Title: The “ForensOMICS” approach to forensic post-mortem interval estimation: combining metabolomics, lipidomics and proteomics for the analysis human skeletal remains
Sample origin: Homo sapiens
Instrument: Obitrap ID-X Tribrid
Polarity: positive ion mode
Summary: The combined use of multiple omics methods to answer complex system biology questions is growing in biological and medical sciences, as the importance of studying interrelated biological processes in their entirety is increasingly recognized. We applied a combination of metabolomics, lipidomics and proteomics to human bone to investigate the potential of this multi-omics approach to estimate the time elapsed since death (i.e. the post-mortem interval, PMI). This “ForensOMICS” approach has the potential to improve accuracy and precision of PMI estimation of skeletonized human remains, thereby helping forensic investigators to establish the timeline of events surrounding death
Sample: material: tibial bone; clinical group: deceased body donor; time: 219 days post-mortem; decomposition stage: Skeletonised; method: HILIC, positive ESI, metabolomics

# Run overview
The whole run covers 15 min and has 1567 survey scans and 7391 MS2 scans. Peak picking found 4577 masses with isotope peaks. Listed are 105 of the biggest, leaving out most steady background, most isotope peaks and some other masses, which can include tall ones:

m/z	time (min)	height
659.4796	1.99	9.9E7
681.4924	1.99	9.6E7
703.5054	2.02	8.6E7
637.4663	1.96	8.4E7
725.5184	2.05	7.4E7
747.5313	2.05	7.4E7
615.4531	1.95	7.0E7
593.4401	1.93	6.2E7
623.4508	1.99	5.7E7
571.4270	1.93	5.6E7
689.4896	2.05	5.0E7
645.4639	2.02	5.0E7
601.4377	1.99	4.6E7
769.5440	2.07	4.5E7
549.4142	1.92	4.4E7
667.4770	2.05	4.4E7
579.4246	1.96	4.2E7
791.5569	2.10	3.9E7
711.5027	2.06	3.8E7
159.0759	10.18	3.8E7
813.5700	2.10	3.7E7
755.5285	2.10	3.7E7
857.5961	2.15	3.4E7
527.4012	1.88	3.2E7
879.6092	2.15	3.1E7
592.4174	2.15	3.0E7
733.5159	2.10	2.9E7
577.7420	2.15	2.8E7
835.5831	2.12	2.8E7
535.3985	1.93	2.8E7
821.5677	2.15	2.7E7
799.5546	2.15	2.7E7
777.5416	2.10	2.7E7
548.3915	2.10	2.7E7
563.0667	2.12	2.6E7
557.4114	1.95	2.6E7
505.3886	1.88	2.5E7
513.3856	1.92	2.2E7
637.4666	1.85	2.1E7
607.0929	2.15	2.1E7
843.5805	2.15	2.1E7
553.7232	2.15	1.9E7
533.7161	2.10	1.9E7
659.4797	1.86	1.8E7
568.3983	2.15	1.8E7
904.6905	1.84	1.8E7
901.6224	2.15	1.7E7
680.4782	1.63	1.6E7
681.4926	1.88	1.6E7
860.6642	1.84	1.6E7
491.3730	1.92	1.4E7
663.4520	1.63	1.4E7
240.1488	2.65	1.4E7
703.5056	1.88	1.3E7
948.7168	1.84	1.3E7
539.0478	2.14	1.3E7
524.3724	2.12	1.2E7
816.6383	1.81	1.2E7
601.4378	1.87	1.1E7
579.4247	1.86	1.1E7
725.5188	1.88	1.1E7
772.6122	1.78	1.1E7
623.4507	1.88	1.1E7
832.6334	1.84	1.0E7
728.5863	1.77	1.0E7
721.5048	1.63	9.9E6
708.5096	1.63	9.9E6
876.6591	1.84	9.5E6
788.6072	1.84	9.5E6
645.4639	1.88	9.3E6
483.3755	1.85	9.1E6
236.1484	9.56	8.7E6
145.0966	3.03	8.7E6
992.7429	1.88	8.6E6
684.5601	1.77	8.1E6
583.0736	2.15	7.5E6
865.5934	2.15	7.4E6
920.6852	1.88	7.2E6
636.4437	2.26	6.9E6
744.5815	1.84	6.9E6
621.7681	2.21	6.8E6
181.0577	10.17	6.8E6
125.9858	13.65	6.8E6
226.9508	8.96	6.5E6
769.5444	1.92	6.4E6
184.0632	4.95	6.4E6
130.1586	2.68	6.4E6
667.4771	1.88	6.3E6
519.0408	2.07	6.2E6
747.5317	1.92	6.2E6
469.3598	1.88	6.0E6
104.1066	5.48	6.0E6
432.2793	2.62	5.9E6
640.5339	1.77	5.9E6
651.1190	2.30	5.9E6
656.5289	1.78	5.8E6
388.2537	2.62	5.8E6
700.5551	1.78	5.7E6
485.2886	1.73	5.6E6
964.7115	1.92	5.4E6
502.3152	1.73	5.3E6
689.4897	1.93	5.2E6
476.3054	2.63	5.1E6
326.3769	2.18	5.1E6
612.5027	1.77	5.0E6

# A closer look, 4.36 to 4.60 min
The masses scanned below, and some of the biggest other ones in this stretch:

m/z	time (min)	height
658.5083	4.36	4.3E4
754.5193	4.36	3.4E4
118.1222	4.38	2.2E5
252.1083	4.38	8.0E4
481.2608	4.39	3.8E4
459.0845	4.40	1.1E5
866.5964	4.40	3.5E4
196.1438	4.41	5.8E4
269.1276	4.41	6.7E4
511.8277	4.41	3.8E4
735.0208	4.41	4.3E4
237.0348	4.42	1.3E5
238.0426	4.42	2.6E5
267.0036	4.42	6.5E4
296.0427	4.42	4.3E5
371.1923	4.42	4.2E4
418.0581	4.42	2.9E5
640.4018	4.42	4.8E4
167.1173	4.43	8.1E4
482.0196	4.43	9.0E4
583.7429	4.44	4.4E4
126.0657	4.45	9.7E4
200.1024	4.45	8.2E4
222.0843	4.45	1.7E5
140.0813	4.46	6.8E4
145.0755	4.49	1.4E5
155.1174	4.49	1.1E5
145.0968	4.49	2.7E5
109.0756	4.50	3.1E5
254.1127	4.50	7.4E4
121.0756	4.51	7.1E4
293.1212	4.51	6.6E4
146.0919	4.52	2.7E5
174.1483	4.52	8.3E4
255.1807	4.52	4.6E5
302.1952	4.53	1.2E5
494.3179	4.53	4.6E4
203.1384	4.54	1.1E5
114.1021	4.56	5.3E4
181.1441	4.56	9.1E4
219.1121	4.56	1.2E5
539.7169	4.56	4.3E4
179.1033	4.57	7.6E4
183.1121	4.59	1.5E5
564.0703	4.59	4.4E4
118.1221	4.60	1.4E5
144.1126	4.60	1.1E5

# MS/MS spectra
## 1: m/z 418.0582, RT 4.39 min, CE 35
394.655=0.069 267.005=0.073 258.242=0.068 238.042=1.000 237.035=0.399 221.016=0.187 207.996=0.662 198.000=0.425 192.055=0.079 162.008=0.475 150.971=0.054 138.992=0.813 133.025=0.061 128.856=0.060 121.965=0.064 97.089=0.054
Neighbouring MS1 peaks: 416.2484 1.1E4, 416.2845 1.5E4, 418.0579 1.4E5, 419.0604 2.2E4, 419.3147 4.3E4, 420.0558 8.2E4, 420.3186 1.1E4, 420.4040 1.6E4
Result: Reads as metal adduct ion. Estimated probability 0.74.

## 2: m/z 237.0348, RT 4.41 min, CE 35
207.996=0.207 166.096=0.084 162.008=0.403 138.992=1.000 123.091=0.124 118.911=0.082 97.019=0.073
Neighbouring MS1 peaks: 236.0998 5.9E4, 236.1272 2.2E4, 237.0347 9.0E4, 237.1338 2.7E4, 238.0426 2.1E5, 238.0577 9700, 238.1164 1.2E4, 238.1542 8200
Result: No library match. No formula scored well.

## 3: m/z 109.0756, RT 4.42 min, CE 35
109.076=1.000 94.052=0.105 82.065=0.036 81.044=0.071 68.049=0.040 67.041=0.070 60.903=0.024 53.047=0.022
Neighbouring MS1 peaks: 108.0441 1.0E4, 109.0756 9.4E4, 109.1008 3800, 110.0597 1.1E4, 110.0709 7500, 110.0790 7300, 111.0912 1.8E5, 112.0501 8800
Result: The ion is C6H9N2+. Estimated probability 1.00. Likely class: Diazines.

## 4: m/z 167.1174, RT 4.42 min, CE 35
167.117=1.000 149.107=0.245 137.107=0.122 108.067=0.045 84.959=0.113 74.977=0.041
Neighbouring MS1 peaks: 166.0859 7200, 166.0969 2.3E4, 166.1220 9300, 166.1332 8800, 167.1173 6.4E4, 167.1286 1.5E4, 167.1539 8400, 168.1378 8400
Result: C9H15N2O+; most likely C9H14N2O as [M+H]+. No structure assigned. Estimated probability 0.86.
Structure candidates for C9H14N2O [M+H]+, most likely first:
- [1-(5-ethyl-1H-imidazol-2-yl)cyclopropyl]methanol, CCc1cnc(C2(CO)CC2)[nH]1, p=0.08
- CCc1nc(CCO)cnc1C (in silico), p=0.07
- not listed, p=0.85

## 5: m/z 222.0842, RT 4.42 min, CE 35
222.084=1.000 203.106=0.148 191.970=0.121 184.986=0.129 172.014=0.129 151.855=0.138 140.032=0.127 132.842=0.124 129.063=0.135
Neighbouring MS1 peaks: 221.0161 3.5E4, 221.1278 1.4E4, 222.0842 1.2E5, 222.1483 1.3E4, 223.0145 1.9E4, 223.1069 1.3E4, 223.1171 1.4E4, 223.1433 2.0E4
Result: The ion is C8H13N3NaO3+. Another ion of the same compound would help confirm this.

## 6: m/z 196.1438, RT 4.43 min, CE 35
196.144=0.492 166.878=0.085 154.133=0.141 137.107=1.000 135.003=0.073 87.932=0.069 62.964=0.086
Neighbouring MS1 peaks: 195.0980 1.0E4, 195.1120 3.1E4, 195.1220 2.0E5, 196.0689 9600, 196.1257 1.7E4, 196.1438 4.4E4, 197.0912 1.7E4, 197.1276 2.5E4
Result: Tentative composition C10H18N3O+. Estimated probability 0.85.

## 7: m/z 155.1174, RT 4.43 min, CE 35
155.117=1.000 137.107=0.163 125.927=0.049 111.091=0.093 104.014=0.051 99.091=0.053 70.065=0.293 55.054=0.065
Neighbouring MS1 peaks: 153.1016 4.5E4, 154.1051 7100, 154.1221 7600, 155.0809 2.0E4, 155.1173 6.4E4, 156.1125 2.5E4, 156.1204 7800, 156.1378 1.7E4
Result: The ion is C8H15N2O+. Estimated probability 0.97.
Structure candidates for C8H14N2O [M+H]+, most likely first:
- 2-[2-[(Z)-prop-1-enyl]-4,5-dihydroimidazol-1-yl]ethanol, CC=CC1=NCCN1CCO, p=0.20
- not listed, p=0.80

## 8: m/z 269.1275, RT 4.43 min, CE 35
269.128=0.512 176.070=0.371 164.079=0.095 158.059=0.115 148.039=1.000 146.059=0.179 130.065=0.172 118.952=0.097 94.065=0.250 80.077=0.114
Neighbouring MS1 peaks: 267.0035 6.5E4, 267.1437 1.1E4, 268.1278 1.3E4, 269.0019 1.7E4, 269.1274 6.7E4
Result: The ion is C16H17N2O2+. Estimated probability 0.99.

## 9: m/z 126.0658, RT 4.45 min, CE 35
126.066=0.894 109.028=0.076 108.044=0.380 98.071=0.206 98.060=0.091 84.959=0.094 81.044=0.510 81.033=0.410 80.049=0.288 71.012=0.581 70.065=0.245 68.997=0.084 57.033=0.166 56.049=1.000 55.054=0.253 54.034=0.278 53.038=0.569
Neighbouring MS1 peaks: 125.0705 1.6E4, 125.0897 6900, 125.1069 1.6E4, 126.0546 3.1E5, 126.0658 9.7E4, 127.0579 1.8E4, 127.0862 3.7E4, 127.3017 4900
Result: Fragments: 56.049 C3H6N+, 53.038 C4H5+. C5H8N3O+; most likely C5H7N3O as [M+H]+. No structure assigned. Estimated probability 0.99.

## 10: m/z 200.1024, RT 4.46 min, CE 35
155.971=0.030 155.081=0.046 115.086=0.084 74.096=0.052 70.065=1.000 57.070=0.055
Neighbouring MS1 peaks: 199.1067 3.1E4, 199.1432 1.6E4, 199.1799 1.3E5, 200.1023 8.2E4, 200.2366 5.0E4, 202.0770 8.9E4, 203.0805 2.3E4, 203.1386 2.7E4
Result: Fragment formulas: 115.086 C5H11N2O+, 70.065 C4H8N+. C8H14N3O3+; most likely C8H13N3O3 as [M+H]+. No structure assigned. Estimated probability 0.96. Likely class: Carboxylic acids and derivatives.
Structure candidates for C8H13N3O3 [M+H]+, most likely first:
- 1-(2-formamidoacetyl)pyrrolidine-2-carboxamide, NC(=O)C1CCCN1C(=O)CNC=O, p=0.42
- not listed, p=0.58

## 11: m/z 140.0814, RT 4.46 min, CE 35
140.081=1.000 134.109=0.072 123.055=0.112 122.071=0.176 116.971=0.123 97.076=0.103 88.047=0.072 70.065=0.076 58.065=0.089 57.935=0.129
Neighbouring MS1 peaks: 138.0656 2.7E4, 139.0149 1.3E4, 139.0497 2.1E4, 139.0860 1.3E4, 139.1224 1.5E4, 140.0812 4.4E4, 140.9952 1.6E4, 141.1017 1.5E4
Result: C6H10N3O+; most likely C6H9N3O as [M+H]+. No structure assigned. Estimated probability 0.74.
Structure candidates for C6H9N3O [M+H]+, most likely first:
- 1,2,3a,4,5,6-hexahydropyrazolo[3,4-b]pyridin-3-one, O=C1NNC2=NCCCC12, p=0.20
- 4-Amino-5-hydroxymethyl-2-methylpyrimidine, Cc1ncc(CO)c(=N)[nH]1, p=0.11
- 4-amino-5,6-dimethyl-1H-pyrimidin-2-one, Cc1[nH]c(=O)nc(N)c1C, p=0.03
- not listed, p=0.66

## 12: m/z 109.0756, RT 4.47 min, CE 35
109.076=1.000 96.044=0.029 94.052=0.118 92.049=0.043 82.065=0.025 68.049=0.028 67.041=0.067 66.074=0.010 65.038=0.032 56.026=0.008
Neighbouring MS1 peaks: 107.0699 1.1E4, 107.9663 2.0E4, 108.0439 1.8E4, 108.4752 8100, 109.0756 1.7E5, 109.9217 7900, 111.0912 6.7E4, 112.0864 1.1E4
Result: C6H9N2+; most likely C6H8N2 as [M+H]+. No structure assigned. Estimated probability 0.89. Likely class: Pyridines and derivatives.
Structure candidates for C6H8N2 [M+H]+, most likely first:
- 1-methylpyridin-4(1H)-imine, Cn1ccc(=N)cc1, p=0.25
- not listed, p=0.75

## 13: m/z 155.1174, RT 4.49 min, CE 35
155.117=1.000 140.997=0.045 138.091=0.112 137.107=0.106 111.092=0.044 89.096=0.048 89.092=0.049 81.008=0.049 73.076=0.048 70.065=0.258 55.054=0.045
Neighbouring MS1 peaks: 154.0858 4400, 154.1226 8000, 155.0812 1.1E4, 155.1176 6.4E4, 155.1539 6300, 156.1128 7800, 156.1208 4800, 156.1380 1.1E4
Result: The ion is C8H15N2O+. Estimated probability 0.96.

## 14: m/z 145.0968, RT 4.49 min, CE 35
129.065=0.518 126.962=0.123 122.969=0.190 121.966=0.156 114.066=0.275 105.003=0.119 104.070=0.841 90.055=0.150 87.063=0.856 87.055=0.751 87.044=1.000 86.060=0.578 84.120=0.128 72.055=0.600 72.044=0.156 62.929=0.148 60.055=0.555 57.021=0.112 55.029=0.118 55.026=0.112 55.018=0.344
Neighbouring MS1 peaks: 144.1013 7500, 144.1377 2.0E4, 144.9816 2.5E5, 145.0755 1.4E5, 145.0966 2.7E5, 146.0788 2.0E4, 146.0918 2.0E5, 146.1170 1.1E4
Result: The ion is C6H13N2O2+. Estimated probability 0.99.

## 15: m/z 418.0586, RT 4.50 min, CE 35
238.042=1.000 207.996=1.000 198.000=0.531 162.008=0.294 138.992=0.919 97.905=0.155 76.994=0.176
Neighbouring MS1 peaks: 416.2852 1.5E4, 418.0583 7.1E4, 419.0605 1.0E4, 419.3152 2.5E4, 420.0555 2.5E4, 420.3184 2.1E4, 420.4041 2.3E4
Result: Reads as metal adduct ion. Estimated probability 0.74.

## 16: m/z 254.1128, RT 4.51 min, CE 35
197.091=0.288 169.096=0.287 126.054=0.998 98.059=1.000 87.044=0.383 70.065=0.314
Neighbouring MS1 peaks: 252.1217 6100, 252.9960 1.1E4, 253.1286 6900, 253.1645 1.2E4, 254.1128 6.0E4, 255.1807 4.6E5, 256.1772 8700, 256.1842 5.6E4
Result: Assigned ions: 197.091 C9H13N2O3+, 169.096 C8H13N2O2+, 126.054 C6H8NO2+, 98.059 C5H8NO+, 87.044 C4H7O2+, 70.065 C4H8N+. The ion is C11H16N3O4+. Estimated probability 0.99. Likely class: Carboxylic acids and derivatives.

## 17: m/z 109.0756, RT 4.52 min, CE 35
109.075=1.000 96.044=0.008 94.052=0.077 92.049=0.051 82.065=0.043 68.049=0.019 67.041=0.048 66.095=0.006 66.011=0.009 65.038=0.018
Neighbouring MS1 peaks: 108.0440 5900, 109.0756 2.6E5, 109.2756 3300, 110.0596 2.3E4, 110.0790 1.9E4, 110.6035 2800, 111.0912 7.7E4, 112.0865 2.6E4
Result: Assigned ions: 92.049 C6H6N+, 82.065 C5H8N+, 68.049 C4H6N+, 65.038 C5H5+. C6H9N2+; most likely C6H8N2 as [M+H]+. No structure assigned. Estimated probability 0.89. Likely class: Pyridines and derivatives.
Structure candidates for C6H8N2 [M+H]+, most likely first:
- 1-methylpyridin-4(1H)-imine, Cn1ccc(=N)cc1, p=0.25
- not listed, p=0.75

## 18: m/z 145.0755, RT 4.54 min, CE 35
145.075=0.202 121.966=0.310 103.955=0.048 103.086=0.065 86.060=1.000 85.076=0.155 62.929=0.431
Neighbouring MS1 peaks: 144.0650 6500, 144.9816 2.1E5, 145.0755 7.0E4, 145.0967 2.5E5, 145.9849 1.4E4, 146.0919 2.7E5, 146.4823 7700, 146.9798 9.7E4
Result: Tentative composition C9H9N2+. This spectrum alone may not be enough to confirm it. Much of the strong signal is not assigned to this ion. The spectrum may be mixed.

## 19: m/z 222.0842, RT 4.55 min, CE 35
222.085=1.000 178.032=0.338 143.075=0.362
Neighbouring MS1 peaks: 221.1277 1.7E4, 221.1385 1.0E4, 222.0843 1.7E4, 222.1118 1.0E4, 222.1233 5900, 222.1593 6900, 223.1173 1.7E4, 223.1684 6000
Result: The ion is C8H13N3NaO3+. Another ion of the same compound would help confirm this. The spectrum may be mixed.

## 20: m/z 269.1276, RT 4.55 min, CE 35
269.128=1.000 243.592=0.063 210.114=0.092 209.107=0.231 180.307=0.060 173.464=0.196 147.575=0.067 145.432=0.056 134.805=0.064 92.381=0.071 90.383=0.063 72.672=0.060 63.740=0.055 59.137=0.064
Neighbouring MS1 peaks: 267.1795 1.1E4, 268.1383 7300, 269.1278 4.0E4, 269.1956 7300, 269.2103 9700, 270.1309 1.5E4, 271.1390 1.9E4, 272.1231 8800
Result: The ion is C16H17N2O2+. This scan alone may not settle the call.

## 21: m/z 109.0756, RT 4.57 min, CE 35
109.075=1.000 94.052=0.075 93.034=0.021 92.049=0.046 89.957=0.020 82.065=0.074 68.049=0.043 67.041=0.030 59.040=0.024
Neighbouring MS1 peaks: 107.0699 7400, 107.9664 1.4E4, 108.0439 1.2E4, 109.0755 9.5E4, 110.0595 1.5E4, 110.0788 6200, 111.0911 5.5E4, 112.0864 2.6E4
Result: Fragment formulas: 92.049 C6H6N+, 82.065 C5H8N+, 68.049 C4H6N+. The ion is C6H9N2+. Estimated probability 1.00. Likely class: Pyridines and derivatives.

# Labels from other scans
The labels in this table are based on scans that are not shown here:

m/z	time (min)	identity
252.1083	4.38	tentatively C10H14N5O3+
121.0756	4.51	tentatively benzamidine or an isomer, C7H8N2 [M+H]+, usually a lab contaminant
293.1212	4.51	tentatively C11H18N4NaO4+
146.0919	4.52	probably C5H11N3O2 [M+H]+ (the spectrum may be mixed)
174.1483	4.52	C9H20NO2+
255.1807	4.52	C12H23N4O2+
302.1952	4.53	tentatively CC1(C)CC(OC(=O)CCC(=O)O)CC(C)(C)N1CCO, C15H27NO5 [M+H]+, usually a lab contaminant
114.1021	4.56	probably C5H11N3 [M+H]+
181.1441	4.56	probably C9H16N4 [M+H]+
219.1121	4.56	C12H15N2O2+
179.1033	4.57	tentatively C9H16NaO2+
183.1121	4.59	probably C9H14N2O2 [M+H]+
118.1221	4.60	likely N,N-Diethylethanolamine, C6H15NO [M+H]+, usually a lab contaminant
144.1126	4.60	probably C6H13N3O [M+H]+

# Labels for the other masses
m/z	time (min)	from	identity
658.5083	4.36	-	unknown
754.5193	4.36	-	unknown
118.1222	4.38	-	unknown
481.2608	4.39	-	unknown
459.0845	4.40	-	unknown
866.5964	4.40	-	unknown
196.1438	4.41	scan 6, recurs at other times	tentatively C10H18N3O+ (perhaps background, or a peak's tail)
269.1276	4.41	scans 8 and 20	C16H17N2O2+
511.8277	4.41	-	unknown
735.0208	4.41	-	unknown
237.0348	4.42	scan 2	unknown
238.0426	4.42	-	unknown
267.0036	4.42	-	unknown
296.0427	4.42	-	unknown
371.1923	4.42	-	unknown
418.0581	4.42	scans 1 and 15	probably a metal adduct ion
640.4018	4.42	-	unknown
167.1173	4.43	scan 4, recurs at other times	probably C9H14N2O [M+H]+ (perhaps background, or a peak's tail)
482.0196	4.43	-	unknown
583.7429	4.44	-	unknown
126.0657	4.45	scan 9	probably C5H7N3O [M+H]+
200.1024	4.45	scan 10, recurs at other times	probably C8H13N3O3 [M+H]+ (perhaps background, or a peak's tail)
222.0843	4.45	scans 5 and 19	probably C8H13N3NaO3+
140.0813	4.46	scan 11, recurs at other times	probably C6H9N3O [M+H]+ (perhaps background, or a peak's tail)
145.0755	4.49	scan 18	tentatively C9H9N2+ (the spectrum may be mixed)
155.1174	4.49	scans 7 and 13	C8H15N2O+
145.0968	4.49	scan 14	C6H13N2O2+
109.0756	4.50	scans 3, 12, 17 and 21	probably C6H8N2 [M+H]+
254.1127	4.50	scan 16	C11H16N3O4+
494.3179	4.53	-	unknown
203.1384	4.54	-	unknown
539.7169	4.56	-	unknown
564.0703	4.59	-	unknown